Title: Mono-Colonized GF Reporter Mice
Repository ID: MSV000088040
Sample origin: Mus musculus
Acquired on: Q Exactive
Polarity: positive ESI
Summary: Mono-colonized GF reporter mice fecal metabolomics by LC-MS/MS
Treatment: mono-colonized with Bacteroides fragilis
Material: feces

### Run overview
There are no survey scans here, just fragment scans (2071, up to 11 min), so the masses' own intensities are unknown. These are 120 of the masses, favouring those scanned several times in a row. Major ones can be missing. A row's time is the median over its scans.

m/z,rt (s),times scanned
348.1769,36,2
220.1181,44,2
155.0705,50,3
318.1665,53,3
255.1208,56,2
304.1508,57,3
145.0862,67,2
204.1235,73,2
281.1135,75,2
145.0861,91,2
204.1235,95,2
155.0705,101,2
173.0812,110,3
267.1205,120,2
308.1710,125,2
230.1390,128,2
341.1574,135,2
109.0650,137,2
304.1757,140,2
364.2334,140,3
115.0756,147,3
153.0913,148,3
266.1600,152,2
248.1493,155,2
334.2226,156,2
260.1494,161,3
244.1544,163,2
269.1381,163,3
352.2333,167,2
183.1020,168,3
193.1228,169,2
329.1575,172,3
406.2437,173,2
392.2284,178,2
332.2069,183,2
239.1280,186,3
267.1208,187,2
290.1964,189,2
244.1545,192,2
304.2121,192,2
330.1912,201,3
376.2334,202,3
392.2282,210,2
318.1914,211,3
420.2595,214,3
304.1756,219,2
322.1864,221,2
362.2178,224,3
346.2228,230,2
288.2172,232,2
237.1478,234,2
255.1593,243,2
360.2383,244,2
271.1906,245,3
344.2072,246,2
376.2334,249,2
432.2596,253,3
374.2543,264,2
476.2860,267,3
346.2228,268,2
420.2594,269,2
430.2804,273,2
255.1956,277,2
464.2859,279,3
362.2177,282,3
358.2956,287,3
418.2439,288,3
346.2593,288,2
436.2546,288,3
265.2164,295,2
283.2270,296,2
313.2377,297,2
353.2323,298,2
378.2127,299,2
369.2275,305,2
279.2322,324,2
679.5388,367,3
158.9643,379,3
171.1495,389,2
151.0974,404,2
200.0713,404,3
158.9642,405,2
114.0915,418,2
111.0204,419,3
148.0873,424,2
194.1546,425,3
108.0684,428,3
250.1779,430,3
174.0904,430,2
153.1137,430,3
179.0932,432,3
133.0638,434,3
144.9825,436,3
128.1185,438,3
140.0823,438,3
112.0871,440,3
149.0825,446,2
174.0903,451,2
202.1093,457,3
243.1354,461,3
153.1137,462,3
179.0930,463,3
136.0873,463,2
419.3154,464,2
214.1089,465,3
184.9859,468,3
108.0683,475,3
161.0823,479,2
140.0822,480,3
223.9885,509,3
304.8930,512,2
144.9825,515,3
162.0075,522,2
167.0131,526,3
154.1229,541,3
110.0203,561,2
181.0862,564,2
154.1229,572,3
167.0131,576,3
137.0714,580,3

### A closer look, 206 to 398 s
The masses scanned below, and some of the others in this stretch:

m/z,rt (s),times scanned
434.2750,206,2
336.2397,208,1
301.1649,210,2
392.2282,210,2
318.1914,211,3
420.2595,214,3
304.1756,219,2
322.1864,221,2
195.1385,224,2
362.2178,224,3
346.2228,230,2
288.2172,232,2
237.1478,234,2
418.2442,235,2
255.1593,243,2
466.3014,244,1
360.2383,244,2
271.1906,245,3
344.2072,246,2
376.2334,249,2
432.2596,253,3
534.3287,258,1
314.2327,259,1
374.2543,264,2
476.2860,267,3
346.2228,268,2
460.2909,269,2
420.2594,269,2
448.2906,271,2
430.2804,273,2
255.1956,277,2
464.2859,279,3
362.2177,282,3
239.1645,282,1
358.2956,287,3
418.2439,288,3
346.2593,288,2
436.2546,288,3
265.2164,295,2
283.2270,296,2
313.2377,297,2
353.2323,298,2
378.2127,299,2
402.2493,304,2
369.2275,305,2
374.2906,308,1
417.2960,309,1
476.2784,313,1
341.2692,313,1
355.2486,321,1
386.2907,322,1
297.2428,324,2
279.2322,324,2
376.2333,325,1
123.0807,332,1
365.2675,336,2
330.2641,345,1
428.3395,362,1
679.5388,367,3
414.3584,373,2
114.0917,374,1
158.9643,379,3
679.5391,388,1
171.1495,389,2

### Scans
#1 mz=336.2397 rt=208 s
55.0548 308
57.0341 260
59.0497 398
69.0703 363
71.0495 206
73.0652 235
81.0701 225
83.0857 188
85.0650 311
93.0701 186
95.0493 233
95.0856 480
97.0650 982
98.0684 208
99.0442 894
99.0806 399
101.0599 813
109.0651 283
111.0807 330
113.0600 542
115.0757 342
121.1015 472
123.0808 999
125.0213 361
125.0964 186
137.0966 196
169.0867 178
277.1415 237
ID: Likely formula C16H30O6 ([M+NH4]+, ion C16H34NO6+).
Annotated peaks: 55.0548 = C4H7+; 57.0341 = C3H5O+; 59.0497 = C3H7O+; 69.0703 = C5H9+; 71.0495 = C4H7O+; 73.0652 = C4H9O+; 81.0701 = C6H9+; 83.0857 = C6H11+; 85.0650 = C5H9O+; 93.0701 = C7H9+; 95.0493 = C6H7O+; 95.0856 = C7H11+; 97.0650 = C6H9O+; 99.0442 = C5H7O2+; 99.0806 = C6H11O+; 101.0599 = C5H9O2+; 109.0651 = C7H9O+; 111.0807 = C7H11O+; 113.0600 = C6H9O2+; 115.0757 = C6H11O2+; 125.0964 = C8H13O+; 169.0867 = C9H13O3+

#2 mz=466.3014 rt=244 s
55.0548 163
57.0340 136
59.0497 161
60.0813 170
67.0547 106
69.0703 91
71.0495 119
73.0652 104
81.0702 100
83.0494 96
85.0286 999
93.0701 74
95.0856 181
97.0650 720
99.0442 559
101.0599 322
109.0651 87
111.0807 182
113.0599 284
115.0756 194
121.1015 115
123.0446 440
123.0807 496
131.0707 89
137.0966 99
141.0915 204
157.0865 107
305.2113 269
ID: Likely formula C22H40O9 ([M+NH4]+, ion C22H44NO9+).
Annotated peaks: 55.0548 = C4H7+; 57.0340 = C3H5O+; 59.0497 = C3H7O+; 67.0547 = C5H7+; 69.0703 = C5H9+; 71.0495 = C4H7O+; 73.0652 = C4H9O+; 81.0702 = C6H9+; 83.0494 = C5H7O+; 85.0286 = C4H5O2+; 93.0701 = C7H9+; 95.0856 = C7H11+; 97.0650 = C6H9O+; 99.0442 = C5H7O2+; 101.0599 = C5H9O2+; 109.0651 = C7H9O+; 111.0807 = C7H11O+; 113.0599 = C6H9O2+; 115.0756 = C6H11O2+; 123.0446 = C7H7O2+; 131.0707 = C6H11O3+; 141.0915 = C8H13O2+; 157.0865 = C8H13O3+; 305.2113 = C19H29O3+

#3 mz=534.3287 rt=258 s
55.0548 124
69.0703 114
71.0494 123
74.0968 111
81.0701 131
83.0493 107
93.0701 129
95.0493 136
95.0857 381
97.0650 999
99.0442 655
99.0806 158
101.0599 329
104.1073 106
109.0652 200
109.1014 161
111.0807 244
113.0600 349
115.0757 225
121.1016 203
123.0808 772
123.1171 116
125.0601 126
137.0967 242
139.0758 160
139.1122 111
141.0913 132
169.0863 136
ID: Tentative formulas, best first: C26H48NO10+, score 0.77; C27H52NO5S2+, score 0.13. Under C26H48NO10+: peaks explained: 169.0863 C9H13O3+, 141.0913 C8H13O2+, 139.1122 C9H15O+, 139.0758 C8H11O2+, 125.0601 C7H9O2+, 123.1171 C9H15+, 115.0757 C6H11O2+, 113.0600 C6H9O2+, 111.0807 C7H11O+, 109.1014 C8H13+, 109.0652 C7H9O+, 101.0599 C5H9O2+, 99.0806 C6H11O+, 99.0442 C5H7O2+, 97.0650 C6H9O+, 95.0857 C7H11+, 95.0493 C6H7O+, 93.0701 C7H9+, 83.0493 C5H7O+, 81.0701 C6H9+, 71.0494 C4H7O+, 69.0703 C5H9+, 55.0548 C4H7+. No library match.

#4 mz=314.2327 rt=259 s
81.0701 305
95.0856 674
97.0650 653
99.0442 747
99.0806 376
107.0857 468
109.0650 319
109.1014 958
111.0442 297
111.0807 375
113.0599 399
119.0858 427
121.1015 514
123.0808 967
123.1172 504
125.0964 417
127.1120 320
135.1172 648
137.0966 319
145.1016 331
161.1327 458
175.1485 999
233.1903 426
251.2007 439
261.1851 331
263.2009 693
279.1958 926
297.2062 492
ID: Likely formula C17H28O4 ([M+NH4]+, ion C17H32NO4+).
Structure candidates for C17H28O4 [M+NH4]+, most likely first: 10% 10-Deoxymethynolide, CCC1OC(=O)C(C)C(O)C(C)CC(C)C(=O)C=CC1C; 90% something else
Annotated peaks: 81.0701 = C6H9+; 95.0856 = C7H11+; 97.0650 = C6H9O+; 99.0442 = C5H7O2+; 99.0806 = C6H11O+; 107.0857 = C8H11+; 109.0650 = C7H9O+; 109.1014 = C8H13+; 111.0442 = C6H7O2+; 111.0807 = C7H11O+; 113.0599 = C6H9O2+; 119.0858 = C9H11+; 123.1172 = C9H15+; 125.0964 = C8H13O+; 127.1120 = C8H15O+; 135.1172 = C10H15+; 145.1016 = C11H13+; 161.1327 = C12H17+; 233.1903 = C16H25O+; 251.2007 = C16H27O2+ (CH5NO2 lost); 261.1851 = C17H25O2+ (2 H2O + NH3 lost); 279.1958 = C17H27O3+ (H2O + NH3 lost); 297.2062 = C17H29O4+ (NH3 lost)

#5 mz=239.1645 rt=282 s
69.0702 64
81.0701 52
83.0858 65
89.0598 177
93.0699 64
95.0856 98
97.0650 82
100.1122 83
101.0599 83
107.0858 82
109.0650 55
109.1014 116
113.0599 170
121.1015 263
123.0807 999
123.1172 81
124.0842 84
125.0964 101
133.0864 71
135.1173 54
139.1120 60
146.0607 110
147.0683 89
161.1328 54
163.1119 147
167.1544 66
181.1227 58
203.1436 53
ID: Likely formula C14H22O3 ([M+H]+, ion C14H23O3+).
Annotated peaks: 69.0702 = C5H9+; 81.0701 = C6H9+; 83.0858 = C6H11+; 93.0699 = C7H9+; 95.0856 = C7H11+; 97.0650 = C6H9O+; 101.0599 = C5H9O2+; 107.0858 = C8H11+; 109.0650 = C7H9O+; 109.1014 = C8H13+; 113.0599 = C6H9O2+; 123.1172 = C9H15+; 125.0964 = C8H13O+; 135.1173 = C10H15+; 139.1120 = C9H15O+; 161.1328 = C12H17+ (C2H6O3 lost); 163.1119 = C11H15O+ (C3H8O2 lost); 181.1227 = C11H17O2+ (C3H6O lost); 203.1436 = C14H19O+ (2 H2O lost)

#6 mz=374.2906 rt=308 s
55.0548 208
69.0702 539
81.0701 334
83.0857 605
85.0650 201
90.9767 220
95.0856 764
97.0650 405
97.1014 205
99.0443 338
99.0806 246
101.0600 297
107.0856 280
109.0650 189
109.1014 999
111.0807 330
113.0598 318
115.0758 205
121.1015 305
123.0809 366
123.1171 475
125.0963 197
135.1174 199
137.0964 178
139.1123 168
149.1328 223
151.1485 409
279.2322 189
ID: Likely formula C20H36O5 ([M+NH4]+, ion C20H40NO5+).
Annotated peaks: 55.0548 = C4H7+; 69.0702 = C5H9+; 81.0701 = C6H9+; 83.0857 = C6H11+; 85.0650 = C5H9O+; 95.0856 = C7H11+; 97.0650 = C6H9O+; 97.1014 = C7H13+; 99.0443 = C5H7O2+; 99.0806 = C6H11O+; 101.0600 = C5H9O2+; 107.0856 = C8H11+; 109.0650 = C7H9O+; 109.1014 = C8H13+; 111.0807 = C7H11O+; 113.0598 = C6H9O2+; 115.0758 = C6H11O2+; 123.1171 = C9H15+; 125.0963 = C8H13O+; 135.1174 = C10H15+; 139.1123 = C9H15O+; 149.1328 = C11H17+; 151.1485 = C11H19+; 279.2322 = C18H31O2+

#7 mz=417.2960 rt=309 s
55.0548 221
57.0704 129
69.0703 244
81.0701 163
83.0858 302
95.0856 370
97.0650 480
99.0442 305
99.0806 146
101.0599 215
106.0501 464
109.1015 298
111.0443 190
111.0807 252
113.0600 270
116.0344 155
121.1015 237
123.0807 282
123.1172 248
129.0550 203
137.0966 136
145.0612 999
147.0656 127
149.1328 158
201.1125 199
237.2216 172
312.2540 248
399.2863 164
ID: Likely formula C21H40N2O6 ([M+H]+, ion C21H41N2O6+). Likely class: Carboxylic acids and derivatives. This scan alone may not settle the call.
Structure candidates for C21H40N2O6 [M+H]+, most likely first: 11% CCCCCCCCCCCCCC(O)CC(=O)NCC(=O)NC(CO)C(=O)O (in silico); 5% CC(C)CCCCCCCCCCC(O)CC(=O)NCC(=O)NC(CO)C(=O)O (in silico); 84% something else
Annotated peaks: 55.0548 = C4H7+; 57.0704 = C4H9+; 69.0703 = C5H9+; 81.0701 = C6H9+; 83.0858 = C6H11+; 95.0856 = C7H11+; 97.0650 = C6H9O+; 99.0442 = C5H7O2+; 99.0806 = C6H11O+; 101.0599 = C5H9O2+; 106.0501 = C3H8NO3+; 109.1015 = C8H13+; 111.0443 = C6H7O2+; 111.0807 = C7H11O+; 113.0600 = C6H9O2+; 116.0344 = C4H6NO3+; 123.1172 = C9H15+; 129.0550 = C6H9O3+; 145.0612 = C5H9N2O3+; 149.1328 = C11H17+; 201.1125 = C10H17O4+; 237.2216 = C16H29O+; 312.2540 = C18H34NO3+; 399.2863 = C21H39N2O5+ (H2O lost)

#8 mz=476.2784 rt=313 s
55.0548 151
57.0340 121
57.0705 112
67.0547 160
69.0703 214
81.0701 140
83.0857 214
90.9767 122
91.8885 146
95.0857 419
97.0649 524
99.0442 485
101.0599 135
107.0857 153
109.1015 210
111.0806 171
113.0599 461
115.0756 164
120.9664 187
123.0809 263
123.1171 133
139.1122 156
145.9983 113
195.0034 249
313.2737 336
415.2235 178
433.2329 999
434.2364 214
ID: Fragments with one fitting formula: 139.1122 C9H15O+, 123.1171 C9H15+, 115.0756 C6H11O2+, 113.0599 C6H9O2+, 111.0806 C7H11O+, 109.1015 C8H13+, 107.0857 C8H11+, 101.0599 C5H9O2+, 99.0442 C5H7O2+, 97.0649 C6H9O+, 95.0857 C7H11+, 83.0857 C6H11+, 81.0701 C6H9+, 69.0703 C5H9+, 67.0547 C5H7+, 57.0705 C4H9+, 57.0340 C3H5O+, 55.0548 C4H7+. Formula: undetermined. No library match.

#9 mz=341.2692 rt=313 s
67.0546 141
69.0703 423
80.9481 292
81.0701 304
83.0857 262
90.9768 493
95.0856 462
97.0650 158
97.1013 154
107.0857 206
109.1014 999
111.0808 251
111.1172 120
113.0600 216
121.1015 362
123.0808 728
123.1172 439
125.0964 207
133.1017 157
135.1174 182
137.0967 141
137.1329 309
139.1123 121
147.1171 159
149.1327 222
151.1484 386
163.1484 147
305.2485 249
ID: Likely formula C20H36O4 ([M+H]+, ion C20H37O4+).
Annotated peaks: 67.0546 = C5H7+; 69.0703 = C5H9+; 81.0701 = C6H9+; 83.0857 = C6H11+; 95.0856 = C7H11+; 97.0650 = C6H9O+; 97.1013 = C7H13+; 107.0857 = C8H11+; 109.1014 = C8H13+; 111.0808 = C7H11O+; 111.1172 = C8H15+; 113.0600 = C6H9O2+; 123.1172 = C9H15+; 125.0964 = C8H13O+; 133.1017 = C10H13+; 135.1174 = C10H15+; 137.1329 = C10H17+; 139.1123 = C9H15O+; 147.1171 = C11H15+; 149.1327 = C11H17+; 151.1484 = C11H19+; 163.1484 = C12H19+; 305.2485 = C20H33O2+ (2 H2O lost)

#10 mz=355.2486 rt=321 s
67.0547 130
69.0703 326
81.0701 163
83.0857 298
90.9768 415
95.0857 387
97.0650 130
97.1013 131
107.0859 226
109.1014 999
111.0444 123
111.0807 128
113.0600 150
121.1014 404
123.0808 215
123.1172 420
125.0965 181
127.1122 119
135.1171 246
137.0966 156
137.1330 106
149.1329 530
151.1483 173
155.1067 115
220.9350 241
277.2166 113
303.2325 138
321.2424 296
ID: Likely formula C20H34O5 ([M+H]+, ion C20H35O5+).
Annotated peaks: 67.0547 = C5H7+; 69.0703 = C5H9+; 81.0701 = C6H9+; 83.0857 = C6H11+; 95.0857 = C7H11+; 97.0650 = C6H9O+; 97.1013 = C7H13+; 107.0859 = C8H11+; 109.1014 = C8H13+; 111.0444 = C6H7O2+; 111.0807 = C7H11O+; 113.0600 = C6H9O2+; 123.1172 = C9H15+; 125.0965 = C8H13O+; 127.1122 = C8H15O+; 135.1171 = C10H15+; 137.1330 = C10H17+; 149.1329 = C11H17+; 151.1483 = C11H19+; 155.1067 = C9H15O2+; 277.2166 = C18H29O2+ (C2H6O3 lost)

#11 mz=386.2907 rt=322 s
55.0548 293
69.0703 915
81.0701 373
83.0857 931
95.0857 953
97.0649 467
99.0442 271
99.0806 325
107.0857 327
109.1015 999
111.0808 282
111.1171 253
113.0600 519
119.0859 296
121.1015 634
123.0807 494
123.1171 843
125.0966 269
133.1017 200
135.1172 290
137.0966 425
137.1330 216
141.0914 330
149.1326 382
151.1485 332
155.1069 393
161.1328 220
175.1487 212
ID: Likely formula C21H36O5 ([M+NH4]+, ion C21H40NO5+).
Annotated peaks: 55.0548 = C4H7+; 69.0703 = C5H9+; 81.0701 = C6H9+; 83.0857 = C6H11+; 95.0857 = C7H11+; 97.0649 = C6H9O+; 99.0442 = C5H7O2+; 99.0806 = C6H11O+; 107.0857 = C8H11+; 109.1015 = C8H13+; 111.0808 = C7H11O+; 111.1171 = C8H15+; 113.0600 = C6H9O2+; 119.0859 = C9H11+; 123.1171 = C9H15+; 125.0966 = C8H13O+; 133.1017 = C10H13+; 135.1172 = C10H15+; 137.1330 = C10H17+; 141.0914 = C8H13O2+; 149.1326 = C11H17+; 151.1485 = C11H19+; 155.1069 = C9H15O2+; 161.1328 = C12H17+; 175.1487 = C13H19+

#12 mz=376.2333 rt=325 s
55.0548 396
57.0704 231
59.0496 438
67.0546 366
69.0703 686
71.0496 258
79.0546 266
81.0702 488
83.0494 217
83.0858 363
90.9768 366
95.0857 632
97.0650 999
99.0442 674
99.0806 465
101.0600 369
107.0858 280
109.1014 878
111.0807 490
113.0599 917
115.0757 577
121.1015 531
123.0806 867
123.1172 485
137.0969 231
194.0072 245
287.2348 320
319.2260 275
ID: Ion formula probably C18H34NO7+.
Annotated peaks: 55.0548 = C4H7+; 57.0704 = C4H9+; 59.0496 = C3H7O+; 67.0546 = C5H7+; 69.0703 = C5H9+; 71.0496 = C4H7O+; 79.0546 = C6H7+; 81.0702 = C6H9+; 83.0494 = C5H7O+; 83.0858 = C6H11+; 95.0857 = C7H11+; 97.0650 = C6H9O+; 99.0442 = C5H7O2+; 99.0806 = C6H11O+; 101.0600 = C5H9O2+; 107.0858 = C8H11+; 109.1014 = C8H13+; 111.0807 = C7H11O+; 113.0599 = C6H9O2+; 115.0757 = C6H11O2+; 123.1172 = C9H15+

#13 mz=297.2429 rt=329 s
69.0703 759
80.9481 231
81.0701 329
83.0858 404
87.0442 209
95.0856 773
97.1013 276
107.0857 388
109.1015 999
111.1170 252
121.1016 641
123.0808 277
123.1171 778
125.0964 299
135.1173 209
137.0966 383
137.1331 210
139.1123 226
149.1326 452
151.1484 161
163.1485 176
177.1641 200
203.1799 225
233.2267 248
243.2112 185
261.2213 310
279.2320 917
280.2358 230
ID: Composition C18H33O3+; not identified further.
Annotated peaks: 69.0703 = C5H9+; 81.0701 = C6H9+; 83.0858 = C6H11+; 87.0442 = C4H7O2+; 95.0856 = C7H11+; 97.1013 = C7H13+; 107.0857 = C8H11+; 109.1015 = C8H13+; 111.1170 = C8H15+; 123.1171 = C9H15+; 125.0964 = C8H13O+; 135.1173 = C10H15+; 137.1331 = C10H17+; 139.1123 = C9H15O+; 149.1326 = C11H17+; 151.1484 = C11H19+; 163.1485 = C12H19+; 177.1641 = C13H21+; 203.1799 = C15H23+; 233.2267 = C17H29+ (CH2O2 + H2O lost); 243.2112 = C18H27+ (3 H2O lost); 261.2213 = C18H29O+ (2 H2O lost); 279.2320 = C18H31O2+ (H2O lost)

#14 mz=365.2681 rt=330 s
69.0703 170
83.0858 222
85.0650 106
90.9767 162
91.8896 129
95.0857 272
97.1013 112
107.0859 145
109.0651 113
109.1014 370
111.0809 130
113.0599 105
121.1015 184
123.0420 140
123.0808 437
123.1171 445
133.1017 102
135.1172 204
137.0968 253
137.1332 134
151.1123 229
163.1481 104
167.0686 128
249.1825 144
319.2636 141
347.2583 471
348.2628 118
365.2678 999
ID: Composition C22H37O4+; not identified further.
Annotated peaks: 69.0703 = C5H9+; 83.0858 = C6H11+; 85.0650 = C5H9O+; 95.0857 = C7H11+; 97.1013 = C7H13+; 107.0859 = C8H11+; 109.0651 = C7H9O+; 109.1014 = C8H13+; 111.0809 = C7H11O+; 113.0599 = C6H9O2+; 123.1171 = C9H15+; 133.1017 = C10H13+; 135.1172 = C10H15+; 137.1332 = C10H17+; 151.1123 = C10H15O+; 163.1481 = C12H19+; 319.2636 = C21H35O2+ (CH2O2 lost); 347.2583 = C22H35O3+ (H2O lost); 365.2678 = precursor

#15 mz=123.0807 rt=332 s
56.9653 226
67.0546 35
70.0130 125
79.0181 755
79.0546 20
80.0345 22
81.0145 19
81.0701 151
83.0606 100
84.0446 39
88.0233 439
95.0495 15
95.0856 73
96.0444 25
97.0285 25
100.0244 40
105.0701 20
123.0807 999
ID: Likely formula C8H10O ([M+H]+, ion C8H11O+).
Annotated peaks: 67.0546 = C5H7+ (C3H4O lost); 79.0181 = C5H3O+ (C3H8 lost); 81.0701 = C6H9+ (C2H2O lost); 95.0856 = C7H11+ (CO lost)

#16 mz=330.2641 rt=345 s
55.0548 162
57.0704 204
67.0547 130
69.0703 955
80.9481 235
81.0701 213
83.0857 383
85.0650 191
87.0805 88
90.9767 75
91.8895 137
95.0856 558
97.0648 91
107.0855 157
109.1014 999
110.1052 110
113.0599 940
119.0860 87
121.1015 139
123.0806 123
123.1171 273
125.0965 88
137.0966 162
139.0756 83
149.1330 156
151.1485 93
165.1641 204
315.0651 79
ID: Likely formula C18H32O4 ([M+NH4]+, ion C18H36NO4+).
Annotated peaks: 55.0548 = C4H7+; 57.0704 = C4H9+; 67.0547 = C5H7+; 69.0703 = C5H9+; 81.0701 = C6H9+; 83.0857 = C6H11+; 85.0650 = C5H9O+; 87.0805 = C5H11O+; 95.0856 = C7H11+; 97.0648 = C6H9O+; 107.0855 = C8H11+; 109.1014 = C8H13+; 113.0599 = C6H9O2+; 119.0860 = C9H11+; 123.1171 = C9H15+; 125.0965 = C8H13O+; 139.0756 = C8H11O2+; 149.1330 = C11H17+; 151.1485 = C11H19+; 165.1641 = C12H21+

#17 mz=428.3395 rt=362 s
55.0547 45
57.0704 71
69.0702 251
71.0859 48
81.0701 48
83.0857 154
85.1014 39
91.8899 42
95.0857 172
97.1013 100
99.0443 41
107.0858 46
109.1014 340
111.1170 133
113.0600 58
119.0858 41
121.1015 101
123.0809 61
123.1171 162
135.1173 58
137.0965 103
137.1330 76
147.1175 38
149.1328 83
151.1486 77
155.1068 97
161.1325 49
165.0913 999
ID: Tentative formulas, best first: C24H46NO5+, score 0.54. Under C24H46NO5+: assigned ions: 165.0913 C10H13O2+, 161.1325 C12H17+, 155.1068 C9H15O2+, 151.1486 C11H19+, 149.1328 C11H17+, 137.1330 C10H17+, 135.1173 C10H15+, 123.1171 C9H15+, 119.0858 C9H11+, 113.0600 C6H9O2+, 111.1170 C8H15+, 109.1014 C8H13+, 107.0858 C8H11+, 99.0443 C5H7O2+, 97.1013 C7H13+, 95.0857 C7H11+, 83.0857 C6H11+, 81.0701 C6H9+, 71.0859 C5H11+, 69.0702 C5H9+, 57.0704 C4H9+, 55.0547 C4H7+. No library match. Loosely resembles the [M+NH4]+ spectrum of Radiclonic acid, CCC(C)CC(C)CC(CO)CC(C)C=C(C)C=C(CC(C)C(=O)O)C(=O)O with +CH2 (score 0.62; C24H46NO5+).

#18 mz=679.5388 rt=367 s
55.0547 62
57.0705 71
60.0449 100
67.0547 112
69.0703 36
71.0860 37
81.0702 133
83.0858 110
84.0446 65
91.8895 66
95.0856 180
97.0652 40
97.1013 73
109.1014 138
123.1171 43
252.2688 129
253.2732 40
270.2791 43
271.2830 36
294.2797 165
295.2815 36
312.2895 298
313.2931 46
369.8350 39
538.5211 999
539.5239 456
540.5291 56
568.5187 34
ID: Likely formula C36H75N2O7P ([M+H]+, ion C36H76N2O7P+). Likely class: Organic phosphoric acids and derivatives.
Annotated peaks: 55.0547 = C4H7+; 57.0705 = C4H9+; 60.0449 = C2H6NO+; 67.0547 = C5H7+; 81.0702 = C6H9+; 83.0858 = C6H11+; 84.0446 = C4H6NO+; 95.0856 = C7H11+; 97.1013 = C7H13+; 109.1014 = C8H13+; 123.1171 = C9H15+; 252.2688 = C17H34N+; 270.2791 = C17H36NO+; 294.2797 = C19H36NO+; 312.2895 = C19H38NO2+; 538.5211 = C34H68NO3+

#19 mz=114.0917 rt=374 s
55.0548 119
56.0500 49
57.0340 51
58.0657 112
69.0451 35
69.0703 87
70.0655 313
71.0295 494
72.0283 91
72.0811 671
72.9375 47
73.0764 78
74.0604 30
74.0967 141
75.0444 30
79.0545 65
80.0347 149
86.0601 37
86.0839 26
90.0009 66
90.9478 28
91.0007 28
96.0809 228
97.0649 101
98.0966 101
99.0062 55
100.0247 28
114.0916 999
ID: Composition C6H12NO+; not identified further.
Annotated peaks: 55.0548 = C4H7+ (C2H5NO lost); 56.0500 = C3H6N+ (C3H6O lost); 57.0340 = C3H5O+ (C3H7N lost); 58.0657 = C3H8N+ (C3H4O lost); 69.0703 = C5H9+ (CH3NO lost); 70.0655 = C4H8N+ (C2H4O lost); 72.0811 = C4H10N+ (C2H2O lost); 74.0604 = C3H8NO+ (C3H4 lost); 79.0545 = C6H7+ (H2O + NH3 lost); 86.0601 = C4H8NO+ (C2H4 lost); 96.0809 = C6H10N+ (H2O lost); 97.0649 = C6H9O+ (NH3 lost); 114.0916 = precursor

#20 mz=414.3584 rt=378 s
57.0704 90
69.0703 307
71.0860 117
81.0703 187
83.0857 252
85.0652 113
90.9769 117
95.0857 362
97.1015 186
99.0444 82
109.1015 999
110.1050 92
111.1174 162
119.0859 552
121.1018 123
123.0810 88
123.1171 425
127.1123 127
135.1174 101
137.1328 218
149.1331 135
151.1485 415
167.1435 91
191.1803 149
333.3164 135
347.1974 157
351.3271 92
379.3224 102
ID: Composition C24H48NO4+; not identified further.
Annotated peaks: 57.0704 = C4H9+; 69.0703 = C5H9+; 71.0860 = C5H11+; 81.0703 = C6H9+; 83.0857 = C6H11+; 85.0652 = C5H9O+; 95.0857 = C7H11+; 97.1015 = C7H13+; 99.0444 = C5H7O2+; 109.1015 = C8H13+; 111.1174 = C8H15+; 119.0859 = C9H11+; 123.1171 = C9H15+; 127.1123 = C8H15O+; 135.1174 = C10H15+; 137.1328 = C10H17+; 149.1331 = C11H17+; 151.1485 = C11H19+; 167.1435 = C11H19O+; 191.1803 = C14H23+; 333.3164 = C23H41O+; 351.3271 = C23H43O2+ (CH5NO2 lost); 379.3224 = C24H43O3+ (H2O + NH3 lost)

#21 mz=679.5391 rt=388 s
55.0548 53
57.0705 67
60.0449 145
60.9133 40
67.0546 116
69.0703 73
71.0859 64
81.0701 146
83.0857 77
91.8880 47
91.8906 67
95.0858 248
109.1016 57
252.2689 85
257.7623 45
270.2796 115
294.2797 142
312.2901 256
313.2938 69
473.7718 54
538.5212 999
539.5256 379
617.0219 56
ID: Likely formula C36H75N2O7P ([M+H]+, ion C36H76N2O7P+). Likely class: Organic phosphoric acids and derivatives.
Annotated peaks: 55.0548 = C4H7+; 57.0705 = C4H9+; 60.0449 = C2H6NO+; 67.0546 = C5H7+; 69.0703 = C5H9+; 71.0859 = C5H11+; 81.0701 = C6H9+; 83.0857 = C6H11+; 95.0858 = C7H11+; 109.1016 = C8H13+; 252.2689 = C17H34N+; 270.2796 = C17H36NO+; 294.2797 = C19H36NO+; 312.2901 = C19H38NO2+; 538.5212 = C34H68NO3+

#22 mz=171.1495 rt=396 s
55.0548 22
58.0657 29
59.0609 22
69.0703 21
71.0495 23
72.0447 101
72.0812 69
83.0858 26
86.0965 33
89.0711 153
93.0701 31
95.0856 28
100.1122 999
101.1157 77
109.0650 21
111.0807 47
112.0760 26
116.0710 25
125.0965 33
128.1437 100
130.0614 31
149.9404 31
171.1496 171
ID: Likely formula C9H18N2O ([M+H]+, ion C9H19N2O+).
Structure candidates for C9H18N2O [M+H]+, most likely first: 4% 3-amino-N-cyclohexylpropanamide, NCCC(=O)NC1CCCCC1; 4% 1-Cyclohexyl-3-ethylurea, CCNC(=O)NC1CCCCC1; 3% 2-amino-N-cyclohexylpropanamide, CC(N)C(=O)NC1CCCCC1; 89% something else
Annotated peaks: 72.0447 = C3H6NO+ (C6H13N lost); 72.0812 = C4H10N+ (C5H9NO lost); 89.0711 = C3H9N2O+ (C6H10 lost); 100.1122 = C6H14N+ (C3H5NO lost); 111.0807 = C7H11O+ (C2H8N2 lost); 128.1437 = C8H18N+ (HNCO lost); 171.1496 = precursor

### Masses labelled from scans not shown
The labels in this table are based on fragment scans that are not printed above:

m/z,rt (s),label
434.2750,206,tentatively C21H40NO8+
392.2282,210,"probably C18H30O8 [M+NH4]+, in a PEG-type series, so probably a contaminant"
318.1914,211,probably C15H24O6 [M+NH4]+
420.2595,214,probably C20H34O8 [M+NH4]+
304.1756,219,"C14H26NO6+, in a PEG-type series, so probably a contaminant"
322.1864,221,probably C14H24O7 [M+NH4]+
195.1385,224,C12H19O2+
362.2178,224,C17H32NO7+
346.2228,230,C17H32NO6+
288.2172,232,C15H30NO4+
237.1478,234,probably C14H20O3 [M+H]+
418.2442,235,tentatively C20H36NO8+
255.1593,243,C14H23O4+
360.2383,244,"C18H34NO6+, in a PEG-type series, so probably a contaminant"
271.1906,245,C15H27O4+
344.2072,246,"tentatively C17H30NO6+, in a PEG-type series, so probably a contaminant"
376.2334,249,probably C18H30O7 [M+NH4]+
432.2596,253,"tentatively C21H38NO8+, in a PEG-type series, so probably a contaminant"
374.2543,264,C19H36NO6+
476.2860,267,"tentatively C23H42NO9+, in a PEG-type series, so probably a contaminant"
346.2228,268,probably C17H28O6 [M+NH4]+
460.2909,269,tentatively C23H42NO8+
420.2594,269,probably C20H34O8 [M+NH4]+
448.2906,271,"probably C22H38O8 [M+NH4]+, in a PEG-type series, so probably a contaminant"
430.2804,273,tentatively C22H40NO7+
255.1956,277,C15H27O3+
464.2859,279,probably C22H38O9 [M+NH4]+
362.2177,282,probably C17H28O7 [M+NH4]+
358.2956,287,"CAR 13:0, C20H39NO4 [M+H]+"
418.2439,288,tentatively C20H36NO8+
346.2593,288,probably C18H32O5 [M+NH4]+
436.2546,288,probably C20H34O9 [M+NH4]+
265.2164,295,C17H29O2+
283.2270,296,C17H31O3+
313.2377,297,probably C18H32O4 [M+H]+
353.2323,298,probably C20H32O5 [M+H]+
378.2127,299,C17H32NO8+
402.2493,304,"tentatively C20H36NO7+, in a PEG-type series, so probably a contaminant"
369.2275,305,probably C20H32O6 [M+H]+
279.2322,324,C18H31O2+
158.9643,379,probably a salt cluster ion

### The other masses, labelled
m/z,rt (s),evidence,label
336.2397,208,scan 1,probably C16H30O6 [M+NH4]+
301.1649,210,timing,probably [M+H]+ of the molecule that gives 318.1914 (C15H24O6)
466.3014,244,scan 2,probably C22H40O9 [M+NH4]+
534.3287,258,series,"likely a PEG-type polymer or detergent, in a series 44.026 Da apart in neutral mass"
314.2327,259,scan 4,probably C17H28O4 [M+NH4]+
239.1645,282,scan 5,probably C14H22O3 [M+H]+
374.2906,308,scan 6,probably C20H36O5 [M+NH4]+
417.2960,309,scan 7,probably C21H40N2O6 [M+H]+
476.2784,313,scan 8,unknown
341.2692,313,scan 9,probably C20H36O4 [M+H]+
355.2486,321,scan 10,probably C20H34O5 [M+H]+
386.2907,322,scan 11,probably C21H36O5 [M+NH4]+
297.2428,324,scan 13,C18H33O3+
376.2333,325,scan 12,tentatively C18H34NO7+
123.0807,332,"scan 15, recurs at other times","probably C8H10O [M+H]+ (perhaps background, or a peak's tail)"
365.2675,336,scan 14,C22H37O4+
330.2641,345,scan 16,probably C18H32O4 [M+NH4]+
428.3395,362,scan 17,unknown
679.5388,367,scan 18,probably C36H75N2O7P [M+H]+
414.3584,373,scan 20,C24H48NO4+
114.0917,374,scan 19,C6H12NO+
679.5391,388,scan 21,probably C36H75N2O7P [M+H]+
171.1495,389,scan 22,probably C9H18N2O [M+H]+

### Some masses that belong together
- At 211 s, 2 masses probably come from one molecule, C15H24O6: 318.1914 [M+NH4]+ and 301.1649 [M+H]+.